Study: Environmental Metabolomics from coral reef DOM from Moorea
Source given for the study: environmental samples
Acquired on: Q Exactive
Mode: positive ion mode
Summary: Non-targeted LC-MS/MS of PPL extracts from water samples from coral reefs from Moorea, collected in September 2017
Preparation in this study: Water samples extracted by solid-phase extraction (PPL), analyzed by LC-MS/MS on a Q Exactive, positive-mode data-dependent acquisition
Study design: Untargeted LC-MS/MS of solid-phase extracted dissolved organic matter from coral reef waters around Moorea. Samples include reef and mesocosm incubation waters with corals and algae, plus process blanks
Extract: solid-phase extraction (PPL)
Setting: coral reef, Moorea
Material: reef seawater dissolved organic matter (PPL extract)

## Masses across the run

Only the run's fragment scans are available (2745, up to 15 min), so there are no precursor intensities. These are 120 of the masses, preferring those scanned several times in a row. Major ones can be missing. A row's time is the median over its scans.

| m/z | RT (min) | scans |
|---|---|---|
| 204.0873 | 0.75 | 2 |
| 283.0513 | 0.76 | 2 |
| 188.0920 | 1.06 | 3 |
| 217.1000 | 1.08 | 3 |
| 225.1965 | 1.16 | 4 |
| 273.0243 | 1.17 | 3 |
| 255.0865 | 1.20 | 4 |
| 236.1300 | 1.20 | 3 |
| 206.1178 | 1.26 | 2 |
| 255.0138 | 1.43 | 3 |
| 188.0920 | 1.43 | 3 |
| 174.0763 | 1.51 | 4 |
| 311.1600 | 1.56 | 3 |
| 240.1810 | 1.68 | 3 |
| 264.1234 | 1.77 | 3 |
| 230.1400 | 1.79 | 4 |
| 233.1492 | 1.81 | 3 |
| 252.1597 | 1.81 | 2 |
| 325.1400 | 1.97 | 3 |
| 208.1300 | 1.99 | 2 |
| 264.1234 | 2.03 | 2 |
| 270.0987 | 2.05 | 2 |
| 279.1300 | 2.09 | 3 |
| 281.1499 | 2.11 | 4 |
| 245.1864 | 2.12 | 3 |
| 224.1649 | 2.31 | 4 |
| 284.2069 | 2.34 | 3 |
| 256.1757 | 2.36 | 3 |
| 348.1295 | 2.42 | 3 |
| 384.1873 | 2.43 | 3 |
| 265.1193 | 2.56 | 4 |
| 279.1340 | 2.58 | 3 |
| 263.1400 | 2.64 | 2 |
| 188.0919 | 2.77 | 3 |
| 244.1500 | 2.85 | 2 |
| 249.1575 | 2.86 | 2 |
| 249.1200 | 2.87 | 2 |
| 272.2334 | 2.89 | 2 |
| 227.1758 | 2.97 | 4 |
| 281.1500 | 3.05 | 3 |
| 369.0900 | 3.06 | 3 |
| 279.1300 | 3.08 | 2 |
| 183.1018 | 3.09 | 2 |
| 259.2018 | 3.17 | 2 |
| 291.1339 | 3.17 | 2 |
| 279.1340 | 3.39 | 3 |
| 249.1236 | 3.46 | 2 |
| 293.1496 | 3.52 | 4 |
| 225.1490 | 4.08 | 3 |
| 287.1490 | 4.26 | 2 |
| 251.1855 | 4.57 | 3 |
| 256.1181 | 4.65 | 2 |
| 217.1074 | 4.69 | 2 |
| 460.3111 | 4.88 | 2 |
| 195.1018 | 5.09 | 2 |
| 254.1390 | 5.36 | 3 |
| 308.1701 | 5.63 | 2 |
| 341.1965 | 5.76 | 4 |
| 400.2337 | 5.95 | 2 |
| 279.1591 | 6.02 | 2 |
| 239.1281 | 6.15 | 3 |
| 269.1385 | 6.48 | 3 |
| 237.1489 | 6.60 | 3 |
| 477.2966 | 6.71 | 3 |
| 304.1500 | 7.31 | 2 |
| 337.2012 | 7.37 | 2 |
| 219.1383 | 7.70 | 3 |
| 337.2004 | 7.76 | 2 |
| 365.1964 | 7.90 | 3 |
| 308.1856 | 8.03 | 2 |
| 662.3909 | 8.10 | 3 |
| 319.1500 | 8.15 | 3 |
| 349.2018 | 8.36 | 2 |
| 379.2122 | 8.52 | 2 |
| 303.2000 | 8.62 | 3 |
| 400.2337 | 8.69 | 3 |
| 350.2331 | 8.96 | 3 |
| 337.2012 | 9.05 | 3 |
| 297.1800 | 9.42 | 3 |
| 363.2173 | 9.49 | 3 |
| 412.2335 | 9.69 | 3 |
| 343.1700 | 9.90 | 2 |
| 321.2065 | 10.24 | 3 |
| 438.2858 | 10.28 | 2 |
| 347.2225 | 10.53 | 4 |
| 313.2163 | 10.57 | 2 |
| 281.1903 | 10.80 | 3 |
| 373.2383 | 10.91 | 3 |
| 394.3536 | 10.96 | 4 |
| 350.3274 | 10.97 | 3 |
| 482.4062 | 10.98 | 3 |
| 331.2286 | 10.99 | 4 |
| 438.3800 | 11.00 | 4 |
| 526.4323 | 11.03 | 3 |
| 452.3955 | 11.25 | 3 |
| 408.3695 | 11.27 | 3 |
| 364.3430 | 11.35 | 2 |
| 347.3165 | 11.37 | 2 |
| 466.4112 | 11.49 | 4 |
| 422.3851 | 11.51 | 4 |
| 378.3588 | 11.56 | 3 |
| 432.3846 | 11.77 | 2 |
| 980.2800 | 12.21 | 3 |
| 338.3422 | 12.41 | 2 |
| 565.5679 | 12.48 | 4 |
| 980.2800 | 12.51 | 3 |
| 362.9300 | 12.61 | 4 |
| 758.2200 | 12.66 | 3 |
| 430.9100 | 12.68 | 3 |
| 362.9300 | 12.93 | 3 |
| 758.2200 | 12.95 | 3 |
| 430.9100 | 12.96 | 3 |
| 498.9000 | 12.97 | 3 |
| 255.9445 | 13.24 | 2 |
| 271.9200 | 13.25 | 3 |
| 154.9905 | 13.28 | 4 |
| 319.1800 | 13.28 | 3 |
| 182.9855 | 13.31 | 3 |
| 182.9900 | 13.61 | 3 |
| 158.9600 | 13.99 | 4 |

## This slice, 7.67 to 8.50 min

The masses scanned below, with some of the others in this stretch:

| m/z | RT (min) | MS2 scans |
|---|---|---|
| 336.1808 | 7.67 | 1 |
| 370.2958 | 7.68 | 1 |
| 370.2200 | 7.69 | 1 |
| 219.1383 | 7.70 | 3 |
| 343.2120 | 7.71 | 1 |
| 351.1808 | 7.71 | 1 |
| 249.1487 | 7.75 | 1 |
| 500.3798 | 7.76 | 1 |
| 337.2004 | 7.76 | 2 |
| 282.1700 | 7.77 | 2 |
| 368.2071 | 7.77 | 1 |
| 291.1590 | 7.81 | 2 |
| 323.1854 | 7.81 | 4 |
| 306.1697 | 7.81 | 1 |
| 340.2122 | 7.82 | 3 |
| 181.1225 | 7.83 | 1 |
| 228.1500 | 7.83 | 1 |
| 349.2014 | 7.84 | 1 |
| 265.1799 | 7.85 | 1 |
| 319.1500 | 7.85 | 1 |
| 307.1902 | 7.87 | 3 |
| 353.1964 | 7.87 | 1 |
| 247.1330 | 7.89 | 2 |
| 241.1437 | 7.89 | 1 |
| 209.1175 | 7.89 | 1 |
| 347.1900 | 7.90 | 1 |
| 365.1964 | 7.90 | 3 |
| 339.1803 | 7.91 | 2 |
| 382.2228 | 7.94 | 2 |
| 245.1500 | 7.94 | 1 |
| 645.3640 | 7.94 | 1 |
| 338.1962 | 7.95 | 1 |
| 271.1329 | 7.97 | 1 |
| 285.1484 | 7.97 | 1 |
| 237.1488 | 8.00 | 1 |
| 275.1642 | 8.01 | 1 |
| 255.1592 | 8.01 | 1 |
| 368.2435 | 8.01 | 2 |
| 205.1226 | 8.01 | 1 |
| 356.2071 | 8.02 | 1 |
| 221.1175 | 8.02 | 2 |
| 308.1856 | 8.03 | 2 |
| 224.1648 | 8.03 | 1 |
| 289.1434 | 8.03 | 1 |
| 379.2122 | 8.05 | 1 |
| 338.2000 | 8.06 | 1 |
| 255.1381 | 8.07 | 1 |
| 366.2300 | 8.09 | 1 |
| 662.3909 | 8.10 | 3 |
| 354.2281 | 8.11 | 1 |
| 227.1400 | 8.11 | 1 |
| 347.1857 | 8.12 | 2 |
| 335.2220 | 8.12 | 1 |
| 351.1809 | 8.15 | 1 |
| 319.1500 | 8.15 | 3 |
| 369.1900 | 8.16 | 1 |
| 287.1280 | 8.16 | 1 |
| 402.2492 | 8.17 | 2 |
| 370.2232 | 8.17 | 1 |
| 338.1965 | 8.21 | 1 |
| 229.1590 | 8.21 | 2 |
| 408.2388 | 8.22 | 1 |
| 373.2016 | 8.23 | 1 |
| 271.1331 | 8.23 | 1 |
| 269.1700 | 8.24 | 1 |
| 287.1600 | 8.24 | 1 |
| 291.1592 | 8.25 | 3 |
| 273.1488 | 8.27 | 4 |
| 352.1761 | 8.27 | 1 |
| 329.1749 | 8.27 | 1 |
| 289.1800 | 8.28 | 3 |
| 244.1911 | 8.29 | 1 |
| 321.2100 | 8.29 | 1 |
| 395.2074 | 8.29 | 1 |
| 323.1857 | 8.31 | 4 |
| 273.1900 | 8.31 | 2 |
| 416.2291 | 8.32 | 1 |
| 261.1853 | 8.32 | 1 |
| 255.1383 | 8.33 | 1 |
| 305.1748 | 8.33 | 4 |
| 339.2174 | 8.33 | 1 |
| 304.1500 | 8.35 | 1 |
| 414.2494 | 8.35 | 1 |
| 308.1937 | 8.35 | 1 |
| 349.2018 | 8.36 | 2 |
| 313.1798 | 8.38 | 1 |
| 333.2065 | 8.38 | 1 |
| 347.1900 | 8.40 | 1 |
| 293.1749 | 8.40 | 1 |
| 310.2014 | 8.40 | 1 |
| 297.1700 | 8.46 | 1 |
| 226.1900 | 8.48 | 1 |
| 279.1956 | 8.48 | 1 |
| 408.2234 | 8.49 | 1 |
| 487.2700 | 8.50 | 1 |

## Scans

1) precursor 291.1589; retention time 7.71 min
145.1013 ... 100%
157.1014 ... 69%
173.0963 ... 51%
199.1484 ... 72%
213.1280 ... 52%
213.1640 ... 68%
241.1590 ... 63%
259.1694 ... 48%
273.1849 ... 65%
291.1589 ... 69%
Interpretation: The ion is C17H23O4+. Confidence 0.98.
Assigned peaks:
- 291.1589 C17H23O4+ (precursor)
- 213.1640 C16H21+ (loss of CH2O4)
- 213.1280 C15H17O+ (loss of C2H6O3)
- 199.1484 C15H19+ (loss of C2H4O4)
- 173.0963 C12H13O+
- 157.1014 C12H13+

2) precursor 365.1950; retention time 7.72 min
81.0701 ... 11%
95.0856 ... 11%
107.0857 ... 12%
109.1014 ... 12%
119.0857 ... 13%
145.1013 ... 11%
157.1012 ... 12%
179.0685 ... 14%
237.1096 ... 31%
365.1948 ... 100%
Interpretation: C20H29O6+; most likely C20H28O6 as [M+H]+. No structure assigned. This scan alone may not settle the call. Confidence 0.75.
Assigned peaks:
- 365.1948 C20H29O6+ (precursor)
- 157.1012 C12H13+
- 119.0857 C9H11+
- 109.1014 C8H13+
- 107.0857 C8H11+
- 95.0856 C7H11+
- 81.0701 C6H9+

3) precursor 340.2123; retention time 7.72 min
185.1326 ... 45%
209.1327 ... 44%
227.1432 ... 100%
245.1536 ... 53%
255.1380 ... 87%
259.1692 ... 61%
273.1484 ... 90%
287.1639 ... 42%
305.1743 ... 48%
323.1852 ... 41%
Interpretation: The ion is C18H30NO5+. Confidence 1.00.
Assigned peaks:
- 323.1852 C18H27O5+ (loss of NH3)
- 305.1743 C18H25O4+ (loss of H2O + NH3)
- 287.1639 C18H23O3+ (loss of 2 H2O + NH3)
- 273.1484 C17H21O3+
- 259.1692 C17H23O2+
- 255.1380 C17H19O2+
- 245.1536 C16H21O2+
- 227.1432 C16H19O+
- 209.1327 C16H17+
- 185.1326 C14H17+

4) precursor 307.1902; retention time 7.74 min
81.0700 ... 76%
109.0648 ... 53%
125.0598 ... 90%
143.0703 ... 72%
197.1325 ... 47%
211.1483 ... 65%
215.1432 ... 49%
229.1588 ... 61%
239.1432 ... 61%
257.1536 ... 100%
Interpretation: The ion is C18H27O4+. Confidence 1.00.
Assigned peaks:
- 257.1536 C17H21O2+
- 239.1432 C17H19O+
- 229.1588 C16H21O+ (loss of C2H6O3)
- 215.1432 C15H19O+ (loss of C3H8O3)
- 211.1483 C16H19+
- 197.1325 C15H17+
- 143.0703 C7H11O3+
- 125.0598 C7H9O2+
- 109.0648 C7H9O+
- 81.0700 C6H9+

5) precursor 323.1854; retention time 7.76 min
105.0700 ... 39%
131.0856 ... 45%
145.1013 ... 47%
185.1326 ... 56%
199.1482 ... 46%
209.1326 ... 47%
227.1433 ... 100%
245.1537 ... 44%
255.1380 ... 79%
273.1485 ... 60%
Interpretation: The ion is C18H27O5+. Confidence 1.00.
Assigned peaks:
- 273.1485 C17H21O3+
- 255.1380 C17H19O2+
- 245.1537 C16H21O2+ (loss of C2H6O3)
- 227.1433 C16H19O+
- 209.1326 C16H17+
- 199.1482 C15H19+
- 185.1326 C14H17+
- 105.0700 C8H9+

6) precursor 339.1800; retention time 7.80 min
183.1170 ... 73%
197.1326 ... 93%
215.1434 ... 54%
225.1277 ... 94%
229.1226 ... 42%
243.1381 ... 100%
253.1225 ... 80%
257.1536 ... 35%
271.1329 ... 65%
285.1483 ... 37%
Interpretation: C18H27O6+; most likely C18H26O6 as [M+H]+. No structure assigned. Confidence 0.97.
Assigned peaks:
- 285.1483 C18H21O3+ (loss of 3 H2O)
- 271.1329 C17H19O3+
- 257.1536 C17H21O2+
- 253.1225 C17H17O2+
- 243.1381 C16H19O2+
- 229.1226 C15H17O2+
- 225.1277 C16H17O+
- 215.1434 C15H19O+
- 197.1326 C15H17+
- 183.1170 C14H15+

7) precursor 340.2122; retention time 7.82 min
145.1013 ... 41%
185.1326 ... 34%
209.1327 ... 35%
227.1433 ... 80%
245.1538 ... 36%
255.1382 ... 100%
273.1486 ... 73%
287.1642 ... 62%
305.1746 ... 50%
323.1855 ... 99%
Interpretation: C18H30NO5+; most likely C18H26O5 as [M+NH4]+. No structure assigned. Confidence 0.97.
Assigned peaks:
- 323.1855 C18H27O5+ (loss of NH3)
- 305.1746 C18H25O4+ (loss of H2O + NH3)
- 287.1642 C18H23O3+ (loss of 2 H2O + NH3)
- 273.1486 C17H21O3+
- 255.1382 C17H19O2+
- 245.1538 C16H21O2+
- 227.1433 C16H19O+
- 209.1327 C16H17+
- 185.1326 C14H17+

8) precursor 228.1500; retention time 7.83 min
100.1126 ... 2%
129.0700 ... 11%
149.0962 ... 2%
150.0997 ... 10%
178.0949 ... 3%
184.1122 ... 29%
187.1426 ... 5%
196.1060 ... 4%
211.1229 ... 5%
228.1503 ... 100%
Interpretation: Ion formula probably C14H18N3+. Confidence 0.85.
Assigned peaks:
- 228.1503 C14H18N3+ (precursor)
- 211.1229 C14H15N2+ (loss of NH3)
- 184.1122 C13H14N+ (loss of CH4N2)
- 129.0700 C10H9+ (loss of C4H9N3)
- 100.1126 C6H14N+

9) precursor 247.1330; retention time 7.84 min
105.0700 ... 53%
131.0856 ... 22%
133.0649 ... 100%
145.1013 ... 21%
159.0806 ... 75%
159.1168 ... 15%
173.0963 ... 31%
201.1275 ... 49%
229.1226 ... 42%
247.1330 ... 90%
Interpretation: The ion is C15H19O3+. Confidence 1.00.
Assigned peaks:
- 247.1330 C15H19O3+ (precursor)
- 229.1226 C15H17O2+ (loss of H2O)
- 201.1275 C14H17O+ (loss of CH2O2)
- 173.0963 C12H13O+ (loss of C3H6O2)
- 159.1168 C12H15+ (loss of C3H4O3)
- 159.0806 C11H11O+ (loss of C4H8O2)
- 133.0649 C9H9O+
- 105.0700 C8H9+

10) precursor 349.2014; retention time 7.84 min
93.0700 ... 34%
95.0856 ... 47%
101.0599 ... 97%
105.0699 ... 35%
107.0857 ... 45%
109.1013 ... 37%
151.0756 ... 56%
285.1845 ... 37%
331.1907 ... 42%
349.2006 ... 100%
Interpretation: C20H29O5+; most likely C20H28O5 as [M+H]+. No structure assigned. Confidence 0.84.
Assigned peaks:
- 349.2006 C20H29O5+ (precursor)
- 331.1907 C20H27O4+ (loss of H2O)
- 285.1845 C19H25O2+ (loss of CH2O2 + H2O)
- 151.0756 C9H11O2+
- 109.1013 C8H13+
- 107.0857 C8H11+
- 105.0699 C8H9+
- 101.0599 C5H9O2+
- 95.0856 C7H11+
- 93.0700 C7H9+

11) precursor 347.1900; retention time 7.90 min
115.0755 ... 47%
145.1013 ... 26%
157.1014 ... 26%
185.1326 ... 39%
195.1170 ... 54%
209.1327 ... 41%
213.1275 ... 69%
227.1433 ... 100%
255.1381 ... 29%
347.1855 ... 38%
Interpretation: Likely calcium adduct ion: CaC16H34NO2Cl+. Confidence 0.53.

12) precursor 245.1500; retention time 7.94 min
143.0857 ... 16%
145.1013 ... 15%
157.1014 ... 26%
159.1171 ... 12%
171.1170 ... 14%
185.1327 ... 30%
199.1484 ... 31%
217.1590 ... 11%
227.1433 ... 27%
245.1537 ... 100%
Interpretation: No confident match or formula.

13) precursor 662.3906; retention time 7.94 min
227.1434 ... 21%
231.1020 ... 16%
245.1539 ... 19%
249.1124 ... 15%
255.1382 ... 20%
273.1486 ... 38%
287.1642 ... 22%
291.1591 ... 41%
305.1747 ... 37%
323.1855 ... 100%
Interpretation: Ion formula probably C36H56NO10+. Confidence 0.72.
Assigned peaks:
- 323.1855 C18H27O5+
- 305.1747 C18H25O4+
- 291.1591 C17H23O4+
- 287.1642 C18H23O3+
- 273.1486 C17H21O3+
- 255.1382 C17H19O2+
- 249.1124 C14H17O4+
- 245.1539 C16H21O2+
- 231.1020 C14H15O3+
- 227.1434 C16H19O+

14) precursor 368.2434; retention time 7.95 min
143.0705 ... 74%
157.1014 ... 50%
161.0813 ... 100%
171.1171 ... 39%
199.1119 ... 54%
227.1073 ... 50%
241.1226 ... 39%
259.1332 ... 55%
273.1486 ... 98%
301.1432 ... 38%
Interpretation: C20H34NO5+; most likely C20H30O5 as [M+NH4]+. No structure assigned. Confidence 0.85.
Assigned peaks:
- 273.1486 C17H21O3+
- 199.1119 C14H15O+
- 171.1171 C13H15+
- 161.0813 C7H13O4+
- 157.1014 C12H13+
- 143.0705 C7H11O3+

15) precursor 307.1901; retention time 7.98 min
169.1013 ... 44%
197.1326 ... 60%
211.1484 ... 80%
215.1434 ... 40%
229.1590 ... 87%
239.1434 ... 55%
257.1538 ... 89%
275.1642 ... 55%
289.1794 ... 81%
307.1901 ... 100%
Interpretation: C18H27O4+; most likely C18H26O4 as [M+H]+. No structure assigned. Confidence 0.79.
Assigned peaks:
- 307.1901 C18H27O4+ (precursor)
- 289.1794 C18H25O3+ (loss of H2O)
- 275.1642 C17H23O3+ (loss of CH4O)
- 257.1538 C17H21O2+
- 239.1434 C17H19O+
- 229.1590 C16H21O+ (loss of C2H6O3)
- 215.1434 C15H19O+ (loss of C3H8O3)
- 211.1484 C16H19+
- 197.1326 C15H17+

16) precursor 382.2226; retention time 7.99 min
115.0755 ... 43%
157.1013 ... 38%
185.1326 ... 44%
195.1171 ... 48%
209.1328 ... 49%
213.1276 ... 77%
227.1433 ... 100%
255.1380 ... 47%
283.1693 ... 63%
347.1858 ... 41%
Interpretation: C20H32NO6+; most likely C20H28O6 as [M+NH4]+. No structure assigned. Confidence 1.00.
Assigned peaks:
- 347.1858 C20H27O5+ (loss of H2O + NH3)
- 283.1693 C19H23O2+
- 255.1380 C17H19O2+
- 209.1328 C16H17+
- 195.1171 C15H15+
- 185.1326 C14H17+
- 157.1013 C12H13+
- 115.0755 C6H11O2+

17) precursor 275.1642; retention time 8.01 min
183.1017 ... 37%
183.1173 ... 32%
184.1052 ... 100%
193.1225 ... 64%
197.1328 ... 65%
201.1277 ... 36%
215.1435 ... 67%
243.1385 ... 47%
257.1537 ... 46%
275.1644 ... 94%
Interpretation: The ion is C17H23O3+. Confidence 0.99.
Assigned peaks:
- 275.1644 C17H23O3+ (precursor)
- 257.1537 C17H21O2+ (loss of H2O)
- 243.1385 C16H19O2+ (loss of CH4O)
- 215.1435 C15H19O+ (loss of C2H4O2)
- 201.1277 C14H17O+ (loss of C3H6O2)
- 197.1328 C15H17+ (loss of C2H6O3)
- 193.1225 C12H17O2+ (loss of C5H6O)
- 183.1173 C14H15+ (loss of C3H8O3)
- 183.1017 C10H15O3+ (loss of C7H8)

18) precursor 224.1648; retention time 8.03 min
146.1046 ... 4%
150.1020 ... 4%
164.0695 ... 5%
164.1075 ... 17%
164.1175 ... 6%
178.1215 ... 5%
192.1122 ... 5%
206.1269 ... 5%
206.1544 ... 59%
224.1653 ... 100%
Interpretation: C13H22NO2+; most likely C13H21NO2 as [M+H]+. No structure assigned. Confidence 0.84.
Assigned peaks:
- 224.1653 C13H22NO2+ (precursor)
- 206.1544 C13H20NO+ (loss of H2O)
- 164.1075 C10H14NO+ (loss of C3H8O)

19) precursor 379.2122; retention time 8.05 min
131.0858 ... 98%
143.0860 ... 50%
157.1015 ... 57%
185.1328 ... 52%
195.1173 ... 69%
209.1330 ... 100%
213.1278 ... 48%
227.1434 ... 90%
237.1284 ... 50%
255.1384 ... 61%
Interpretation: The ion is C21H31O6+. Confidence 0.98.
Assigned peaks:
- 227.1434 C16H19O+
- 213.1278 C15H17O+
- 195.1173 C15H15+
- 185.1328 C14H17+
- 157.1015 C12H13+
- 143.0860 C11H11+

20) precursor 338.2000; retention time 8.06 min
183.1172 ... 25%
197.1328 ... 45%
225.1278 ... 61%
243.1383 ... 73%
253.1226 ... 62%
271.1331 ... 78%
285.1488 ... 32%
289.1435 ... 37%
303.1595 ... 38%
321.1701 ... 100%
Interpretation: Likely calcium adduct ion: CaC17H32NO3+. Confidence 0.54.

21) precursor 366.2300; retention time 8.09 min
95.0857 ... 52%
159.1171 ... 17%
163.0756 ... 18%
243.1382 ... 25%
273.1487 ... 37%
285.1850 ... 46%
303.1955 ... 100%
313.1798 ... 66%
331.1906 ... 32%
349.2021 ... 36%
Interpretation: Small ions: 159.1171 C12H15+, 95.0857 C7H11+.

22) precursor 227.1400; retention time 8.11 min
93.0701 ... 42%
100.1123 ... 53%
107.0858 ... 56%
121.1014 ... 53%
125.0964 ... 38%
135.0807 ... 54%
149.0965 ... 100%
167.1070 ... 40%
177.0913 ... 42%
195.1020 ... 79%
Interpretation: Small ions: 167.1070 C10H15O2+, 149.0965 C10H13O+, 135.0807 C9H11O+, 125.0964 C8H13O+, 121.1014 C9H13+, 107.0858 C8H11+, 100.1123 C6H14N+, 93.0701 C7H9+.

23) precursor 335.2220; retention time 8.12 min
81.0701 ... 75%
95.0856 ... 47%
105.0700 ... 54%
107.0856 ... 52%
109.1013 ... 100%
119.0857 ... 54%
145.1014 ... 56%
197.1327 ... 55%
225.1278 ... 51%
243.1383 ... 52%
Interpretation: C20H31O4+; most likely C20H30O4 as [M+H]+. No structure assigned. Confidence 0.85.
Assigned peaks:
- 119.0857 C9H11+
- 109.1013 C8H13+
- 107.0856 C8H11+
- 105.0700 C8H9+
- 95.0856 C7H11+
- 81.0701 C6H9+

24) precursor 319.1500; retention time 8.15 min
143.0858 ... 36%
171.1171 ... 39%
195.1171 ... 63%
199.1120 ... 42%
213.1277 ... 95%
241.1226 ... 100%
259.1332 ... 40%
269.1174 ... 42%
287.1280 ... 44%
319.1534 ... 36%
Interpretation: Likely calcium adduct ion: CaC13H29NO3S+. Confidence 0.56.

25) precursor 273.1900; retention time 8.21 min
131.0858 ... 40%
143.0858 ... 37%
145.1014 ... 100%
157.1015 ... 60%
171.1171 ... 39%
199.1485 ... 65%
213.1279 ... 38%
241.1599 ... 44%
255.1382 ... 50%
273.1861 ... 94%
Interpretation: Unassigned.

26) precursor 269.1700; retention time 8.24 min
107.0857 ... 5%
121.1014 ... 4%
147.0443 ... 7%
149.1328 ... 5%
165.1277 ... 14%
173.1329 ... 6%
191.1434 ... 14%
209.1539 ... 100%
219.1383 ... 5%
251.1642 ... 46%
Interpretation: Small ions: 165.1277 C11H17O+, 149.1328 C11H17+, 107.0857 C8H11+.

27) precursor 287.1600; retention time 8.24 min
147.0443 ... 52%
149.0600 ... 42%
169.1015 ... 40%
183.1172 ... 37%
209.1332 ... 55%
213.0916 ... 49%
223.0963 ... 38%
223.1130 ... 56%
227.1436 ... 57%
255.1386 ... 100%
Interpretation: No annotation.

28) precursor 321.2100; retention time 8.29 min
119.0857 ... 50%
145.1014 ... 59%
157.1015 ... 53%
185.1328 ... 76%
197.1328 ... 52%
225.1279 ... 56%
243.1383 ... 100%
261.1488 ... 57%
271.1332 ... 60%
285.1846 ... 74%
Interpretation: Small ions: 157.1015 C12H13+, 119.0857 C9H11+.

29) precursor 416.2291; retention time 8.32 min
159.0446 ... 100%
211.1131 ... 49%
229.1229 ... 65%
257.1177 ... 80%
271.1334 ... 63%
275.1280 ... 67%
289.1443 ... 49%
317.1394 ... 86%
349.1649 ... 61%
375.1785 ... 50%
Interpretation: C20H34NO8+; most likely C20H30O8 as [M+NH4]+. No structure assigned. This scan alone may not settle the call. Confidence 0.92.
Assigned peaks:
- 349.1649 C19H25O6+
- 317.1394 C18H21O5+
- 289.1443 C17H21O4+
- 271.1334 C17H19O3+
- 159.0446 C10H7O2+

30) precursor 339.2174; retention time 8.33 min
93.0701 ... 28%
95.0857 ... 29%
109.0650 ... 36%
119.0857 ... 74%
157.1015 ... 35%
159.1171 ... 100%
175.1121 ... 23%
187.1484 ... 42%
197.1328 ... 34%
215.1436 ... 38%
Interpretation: C19H31O5+; most likely C19H30O5 as [M+H]+. No structure assigned. Confidence 0.85.
Assigned peaks:
- 187.1484 C14H19+
- 175.1121 C12H15O+
- 159.1171 C12H15+
- 157.1015 C12H13+
- 119.0857 C9H11+
- 109.0650 C7H9O+
- 95.0857 C7H11+
- 93.0701 C7H9+

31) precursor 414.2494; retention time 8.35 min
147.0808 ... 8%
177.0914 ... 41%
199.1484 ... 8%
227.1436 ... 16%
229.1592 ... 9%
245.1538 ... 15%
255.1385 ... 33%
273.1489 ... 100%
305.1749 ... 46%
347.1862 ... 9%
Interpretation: C21H36NO7+; most likely C21H32O7 as [M+NH4]+. No structure assigned. Much of the strong signal is not assigned to this ion.

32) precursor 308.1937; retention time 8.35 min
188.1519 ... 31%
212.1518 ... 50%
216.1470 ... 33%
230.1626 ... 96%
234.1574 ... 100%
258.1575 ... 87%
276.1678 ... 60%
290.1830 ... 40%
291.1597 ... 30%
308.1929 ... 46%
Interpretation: Ion formula probably C18H27O4+. The selected precursor is its M+1 isotope peak.

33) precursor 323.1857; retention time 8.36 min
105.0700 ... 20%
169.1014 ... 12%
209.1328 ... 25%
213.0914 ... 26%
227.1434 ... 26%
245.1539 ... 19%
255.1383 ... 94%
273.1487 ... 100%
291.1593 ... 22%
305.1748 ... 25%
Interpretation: C18H27O5+; most likely C18H26O5 as [M+H]+. No structure assigned. Confidence 0.88.
Assigned peaks:
- 305.1748 C18H25O4+ (loss of H2O)
- 291.1593 C17H23O4+ (loss of CH4O)
- 273.1487 C17H21O3+
- 255.1383 C17H19O2+
- 245.1539 C16H21O2+ (loss of C2H6O3)
- 227.1434 C16H19O+
- 209.1328 C16H17+
- 169.1014 C13H13+
- 105.0700 C8H9+

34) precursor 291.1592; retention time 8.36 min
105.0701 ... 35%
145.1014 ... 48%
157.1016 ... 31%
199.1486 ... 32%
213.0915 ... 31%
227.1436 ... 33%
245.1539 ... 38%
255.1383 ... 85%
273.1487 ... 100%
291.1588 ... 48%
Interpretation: The ion is C17H23O4+. Confidence 1.00.
Assigned peaks:
- 291.1588 C17H23O4+ (precursor)
- 273.1487 C17H21O3+ (loss of H2O)
- 255.1383 C17H19O2+ (loss of 2 H2O)
- 245.1539 C16H21O2+ (loss of CH2O2)
- 227.1436 C16H19O+ (loss of CH2O2 + H2O)
- 213.0915 C14H13O2+
- 199.1486 C15H19+ (loss of C2H4O4)
- 157.1016 C12H13+
- 105.0701 C8H9+

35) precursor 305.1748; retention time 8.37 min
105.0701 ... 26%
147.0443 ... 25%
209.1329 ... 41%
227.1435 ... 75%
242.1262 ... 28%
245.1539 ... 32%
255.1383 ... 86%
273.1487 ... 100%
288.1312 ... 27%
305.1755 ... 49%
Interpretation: The ion is C18H25O4+. Confidence 1.00.
Assigned peaks:
- 305.1755 C18H25O4+ (precursor)
- 273.1487 C17H21O3+ (loss of CH4O)
- 255.1383 C17H19O2+
- 245.1539 C16H21O2+ (loss of C2H4O2)
- 227.1435 C16H19O+ (loss of C2H6O3)
- 209.1329 C16H17+
- 147.0443 C9H7O2+
- 105.0701 C8H9+

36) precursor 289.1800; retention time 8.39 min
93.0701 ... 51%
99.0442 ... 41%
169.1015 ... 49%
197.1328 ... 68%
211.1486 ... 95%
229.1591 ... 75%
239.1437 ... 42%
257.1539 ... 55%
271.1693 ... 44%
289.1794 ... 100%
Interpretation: The ion is C18H25O3+. Confidence 1.00.
Assigned peaks:
- 289.1794 C18H25O3+ (precursor)
- 271.1693 C18H23O2+ (loss of H2O)
- 257.1539 C17H21O2+ (loss of CH4O)
- 239.1437 C17H19O+
- 229.1591 C16H21O+ (loss of C2H4O2)
- 211.1486 C16H19+ (loss of C2H6O3)
- 197.1328 C15H17+ (loss of C3H8O3)
- 169.1015 C13H13+
- 99.0442 C5H7O2+
- 93.0701 C7H9+

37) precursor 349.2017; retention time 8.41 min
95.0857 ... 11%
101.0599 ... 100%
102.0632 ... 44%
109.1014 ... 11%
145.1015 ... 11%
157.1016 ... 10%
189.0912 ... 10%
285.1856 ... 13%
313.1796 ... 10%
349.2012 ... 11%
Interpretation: C20H29O5+; most likely C20H28O5 as [M+H]+. No structure assigned. Confidence 0.83.
Assigned peaks:
- 349.2012 C20H29O5+ (precursor)
- 313.1796 C20H25O3+ (loss of 2 H2O)
- 285.1856 C19H25O2+ (loss of CH2O2 + H2O)
- 189.0912 C12H13O2+
- 157.1016 C12H13+
- 109.1014 C8H13+
- 101.0599 C5H9O2+
- 95.0857 C7H11+

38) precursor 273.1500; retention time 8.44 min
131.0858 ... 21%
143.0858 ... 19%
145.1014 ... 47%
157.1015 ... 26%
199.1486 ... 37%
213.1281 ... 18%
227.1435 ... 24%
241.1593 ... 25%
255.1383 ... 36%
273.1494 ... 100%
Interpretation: The ion is C17H21O3+. Confidence 0.99.
Assigned peaks:
- 273.1494 C17H21O3+ (precursor)
- 255.1383 C17H19O2+ (loss of H2O)
- 227.1435 C16H19O+ (loss of CH2O2)
- 213.1281 C15H17O+ (loss of C2H4O2)
- 199.1486 C15H19+ (loss of C2H2O3)
- 157.1015 C12H13+
- 143.0858 C11H11+

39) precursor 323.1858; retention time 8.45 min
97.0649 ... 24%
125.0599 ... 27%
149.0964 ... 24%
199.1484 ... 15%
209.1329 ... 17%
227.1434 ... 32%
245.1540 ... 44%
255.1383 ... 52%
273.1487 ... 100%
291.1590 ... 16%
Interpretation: C18H27O5+; most likely C18H26O5 as [M+H]+. No structure assigned. Confidence 0.87.
Assigned peaks:
- 291.1590 C17H23O4+ (loss of CH4O)
- 273.1487 C17H21O3+
- 255.1383 C17H19O2+
- 245.1540 C16H21O2+ (loss of C2H6O3)
- 227.1434 C16H19O+
- 209.1329 C16H17+
- 199.1484 C15H19+
- 149.0964 C10H13O+
- 125.0599 C7H9O2+
- 97.0649 C6H9O+

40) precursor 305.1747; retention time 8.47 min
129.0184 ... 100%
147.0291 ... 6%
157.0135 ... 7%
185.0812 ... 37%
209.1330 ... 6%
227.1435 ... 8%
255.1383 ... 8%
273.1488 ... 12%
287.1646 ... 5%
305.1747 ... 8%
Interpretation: Ion formula probably C18H25O4+. This scan alone may not settle the call. Confidence 0.80.
Assigned peaks:
- 305.1747 C18H25O4+ (precursor)
- 287.1646 C18H23O3+ (loss of H2O)
- 273.1488 C17H21O3+ (loss of CH4O)
- 255.1383 C17H19O2+
- 227.1435 C16H19O+ (loss of C2H6O3)
- 209.1330 C16H17+
- 185.0812 C9H13O4+
- 129.0184 C5H5O4+

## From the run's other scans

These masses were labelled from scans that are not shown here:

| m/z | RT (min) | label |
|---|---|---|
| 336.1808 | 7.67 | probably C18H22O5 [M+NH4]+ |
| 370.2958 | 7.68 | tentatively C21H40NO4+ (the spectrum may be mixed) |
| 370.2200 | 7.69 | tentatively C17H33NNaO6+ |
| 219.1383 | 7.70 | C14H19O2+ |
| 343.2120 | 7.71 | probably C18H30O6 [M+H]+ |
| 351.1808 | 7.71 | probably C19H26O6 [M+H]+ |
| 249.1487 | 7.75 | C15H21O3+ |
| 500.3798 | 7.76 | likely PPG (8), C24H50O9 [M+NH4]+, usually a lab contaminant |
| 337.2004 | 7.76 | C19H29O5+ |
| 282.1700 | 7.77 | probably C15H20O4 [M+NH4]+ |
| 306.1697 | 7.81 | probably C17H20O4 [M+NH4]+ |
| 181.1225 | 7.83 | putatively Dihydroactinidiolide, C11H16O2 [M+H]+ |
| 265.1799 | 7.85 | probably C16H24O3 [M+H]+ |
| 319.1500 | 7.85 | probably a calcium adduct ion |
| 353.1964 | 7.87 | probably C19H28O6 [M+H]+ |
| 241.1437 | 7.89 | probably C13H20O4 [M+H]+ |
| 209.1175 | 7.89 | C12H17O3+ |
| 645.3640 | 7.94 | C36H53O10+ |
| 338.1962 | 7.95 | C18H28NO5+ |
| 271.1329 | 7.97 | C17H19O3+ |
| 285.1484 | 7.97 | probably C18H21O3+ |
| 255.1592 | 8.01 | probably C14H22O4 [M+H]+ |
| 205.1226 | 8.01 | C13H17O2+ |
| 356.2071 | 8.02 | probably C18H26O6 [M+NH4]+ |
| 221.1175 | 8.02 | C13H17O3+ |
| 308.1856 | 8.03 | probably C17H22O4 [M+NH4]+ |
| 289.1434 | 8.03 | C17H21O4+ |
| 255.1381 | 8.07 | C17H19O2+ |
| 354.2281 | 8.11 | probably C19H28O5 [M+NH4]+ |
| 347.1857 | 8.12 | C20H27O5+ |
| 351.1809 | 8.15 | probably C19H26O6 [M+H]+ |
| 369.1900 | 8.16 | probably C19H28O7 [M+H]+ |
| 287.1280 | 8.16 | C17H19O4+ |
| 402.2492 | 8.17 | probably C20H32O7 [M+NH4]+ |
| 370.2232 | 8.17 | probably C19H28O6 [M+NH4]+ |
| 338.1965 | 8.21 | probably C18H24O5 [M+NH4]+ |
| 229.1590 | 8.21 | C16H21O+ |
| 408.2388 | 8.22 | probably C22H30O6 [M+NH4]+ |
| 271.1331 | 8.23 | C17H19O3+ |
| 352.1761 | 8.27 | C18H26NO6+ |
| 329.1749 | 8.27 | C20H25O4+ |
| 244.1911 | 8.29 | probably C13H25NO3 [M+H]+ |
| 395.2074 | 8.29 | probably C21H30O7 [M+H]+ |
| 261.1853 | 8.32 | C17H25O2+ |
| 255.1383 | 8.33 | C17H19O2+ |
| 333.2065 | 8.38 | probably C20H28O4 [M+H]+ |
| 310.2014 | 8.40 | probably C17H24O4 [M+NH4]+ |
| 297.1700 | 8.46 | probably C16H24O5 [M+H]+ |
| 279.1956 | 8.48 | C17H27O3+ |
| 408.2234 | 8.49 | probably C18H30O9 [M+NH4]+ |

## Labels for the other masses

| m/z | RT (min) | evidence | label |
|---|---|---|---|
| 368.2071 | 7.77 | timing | probably [M+NH4]+ of the molecule that gives 351.1808 (C19H26O6) |
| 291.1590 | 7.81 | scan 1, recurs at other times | C17H23O4+ (perhaps background, or a peak's tail) |
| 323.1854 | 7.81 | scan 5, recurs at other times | C18H27O5+ (perhaps background, or a peak's tail) |
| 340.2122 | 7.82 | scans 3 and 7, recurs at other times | probably C18H26O5 [M+NH4]+ (perhaps background, or a peak's tail) |
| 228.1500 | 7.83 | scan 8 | tentatively C14H18N3+ |
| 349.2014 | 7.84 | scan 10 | probably C20H28O5 [M+H]+ |
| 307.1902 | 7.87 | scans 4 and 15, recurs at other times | probably C18H26O4 [M+H]+ (perhaps background, or a peak's tail) |
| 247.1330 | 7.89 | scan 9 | C15H19O3+ |
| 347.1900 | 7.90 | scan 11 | probably a calcium adduct ion |
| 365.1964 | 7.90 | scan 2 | probably C20H28O6 [M+H]+ |
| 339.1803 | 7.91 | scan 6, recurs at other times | probably C18H26O6 [M+H]+ (perhaps background, or a peak's tail) |
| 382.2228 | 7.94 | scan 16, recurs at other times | probably C20H28O6 [M+NH4]+ (perhaps background, or a peak's tail) |
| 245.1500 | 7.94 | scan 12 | unlabelled |
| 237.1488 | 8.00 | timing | probably [M+H-H2O]+ of the molecule that gives 255.1592 (C14H22O4) |
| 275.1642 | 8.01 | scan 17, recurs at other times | C17H23O3+ (perhaps background, or a peak's tail) |
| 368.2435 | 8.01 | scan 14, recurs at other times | probably C20H30O5 [M+NH4]+ (perhaps background, or a peak's tail) |
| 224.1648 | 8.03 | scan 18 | probably C13H21NO2 [M+H]+ |
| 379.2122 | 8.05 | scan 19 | C21H31O6+ |
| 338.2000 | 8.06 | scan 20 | probably a calcium adduct ion |
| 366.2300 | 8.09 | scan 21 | unlabelled |
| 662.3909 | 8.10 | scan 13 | tentatively C36H56NO10+ |
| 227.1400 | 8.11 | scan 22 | unlabelled |
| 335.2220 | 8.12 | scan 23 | probably C20H30O4 [M+H]+ |
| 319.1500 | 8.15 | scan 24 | probably a calcium adduct ion |
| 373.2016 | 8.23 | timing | probably [M+H-H2O]+ of the molecule that gives 408.2388 (C22H30O6) |
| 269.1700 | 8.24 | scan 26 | unlabelled |
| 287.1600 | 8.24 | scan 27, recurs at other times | unlabelled (perhaps background, or a peak's tail) |
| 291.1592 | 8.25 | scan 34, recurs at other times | C17H23O4+ (perhaps background, or a peak's tail) |
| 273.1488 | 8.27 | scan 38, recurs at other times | C17H21O3+ (perhaps background, or a peak's tail) |
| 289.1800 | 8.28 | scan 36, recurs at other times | C18H25O3+ (perhaps background, or a peak's tail) |
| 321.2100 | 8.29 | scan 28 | unlabelled |
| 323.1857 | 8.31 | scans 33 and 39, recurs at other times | probably C18H26O5 [M+H]+ (perhaps background, or a peak's tail) |
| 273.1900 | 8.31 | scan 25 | unlabelled |
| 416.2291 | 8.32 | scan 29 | probably C20H30O8 [M+NH4]+ |
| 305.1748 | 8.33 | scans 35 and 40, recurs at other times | C18H25O4+ (perhaps background, or a peak's tail) |
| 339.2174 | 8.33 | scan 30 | probably C19H30O5 [M+H]+ |
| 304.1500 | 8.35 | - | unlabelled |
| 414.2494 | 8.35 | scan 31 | probably C21H32O7 [M+NH4]+ (the spectrum may be mixed) |
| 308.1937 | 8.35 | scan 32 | perhaps an isotope peak of C18H27O4+ |
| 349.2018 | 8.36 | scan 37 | probably C20H28O5 [M+H]+ |
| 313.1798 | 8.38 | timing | probably [M+H-2H2O]+ of the molecule that gives 349.2018 (C20H28O5) |
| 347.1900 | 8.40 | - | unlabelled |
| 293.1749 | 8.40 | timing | probably [M+H]+ of the molecule that gives 310.2014 (C17H24O4) |
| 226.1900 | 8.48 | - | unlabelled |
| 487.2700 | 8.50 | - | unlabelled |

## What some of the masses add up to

- At 7.71 min, 2 masses probably come from one molecule, C19H26O6: 351.1808 [M+H]+ and 368.2071 [M+NH4]+.
- At 8.01 min, 2 masses probably come from one molecule, C14H22O4: 255.1592 [M+H]+ and 237.1488 [M+H-H2O]+.
- At 8.22 min, 2 masses probably come from one molecule, C22H30O6: 408.2388 [M+NH4]+ and 373.2016 [M+H-H2O]+.
- At 8.36 min, 2 masses probably come from one molecule, C20H28O5: 349.2018 [M+H]+ and 313.1798 [M+H-2H2O]+.
- At 8.40 min, 2 masses probably come from one molecule, C17H24O4: 310.2014 [M+NH4]+ and 293.1749 [M+H]+.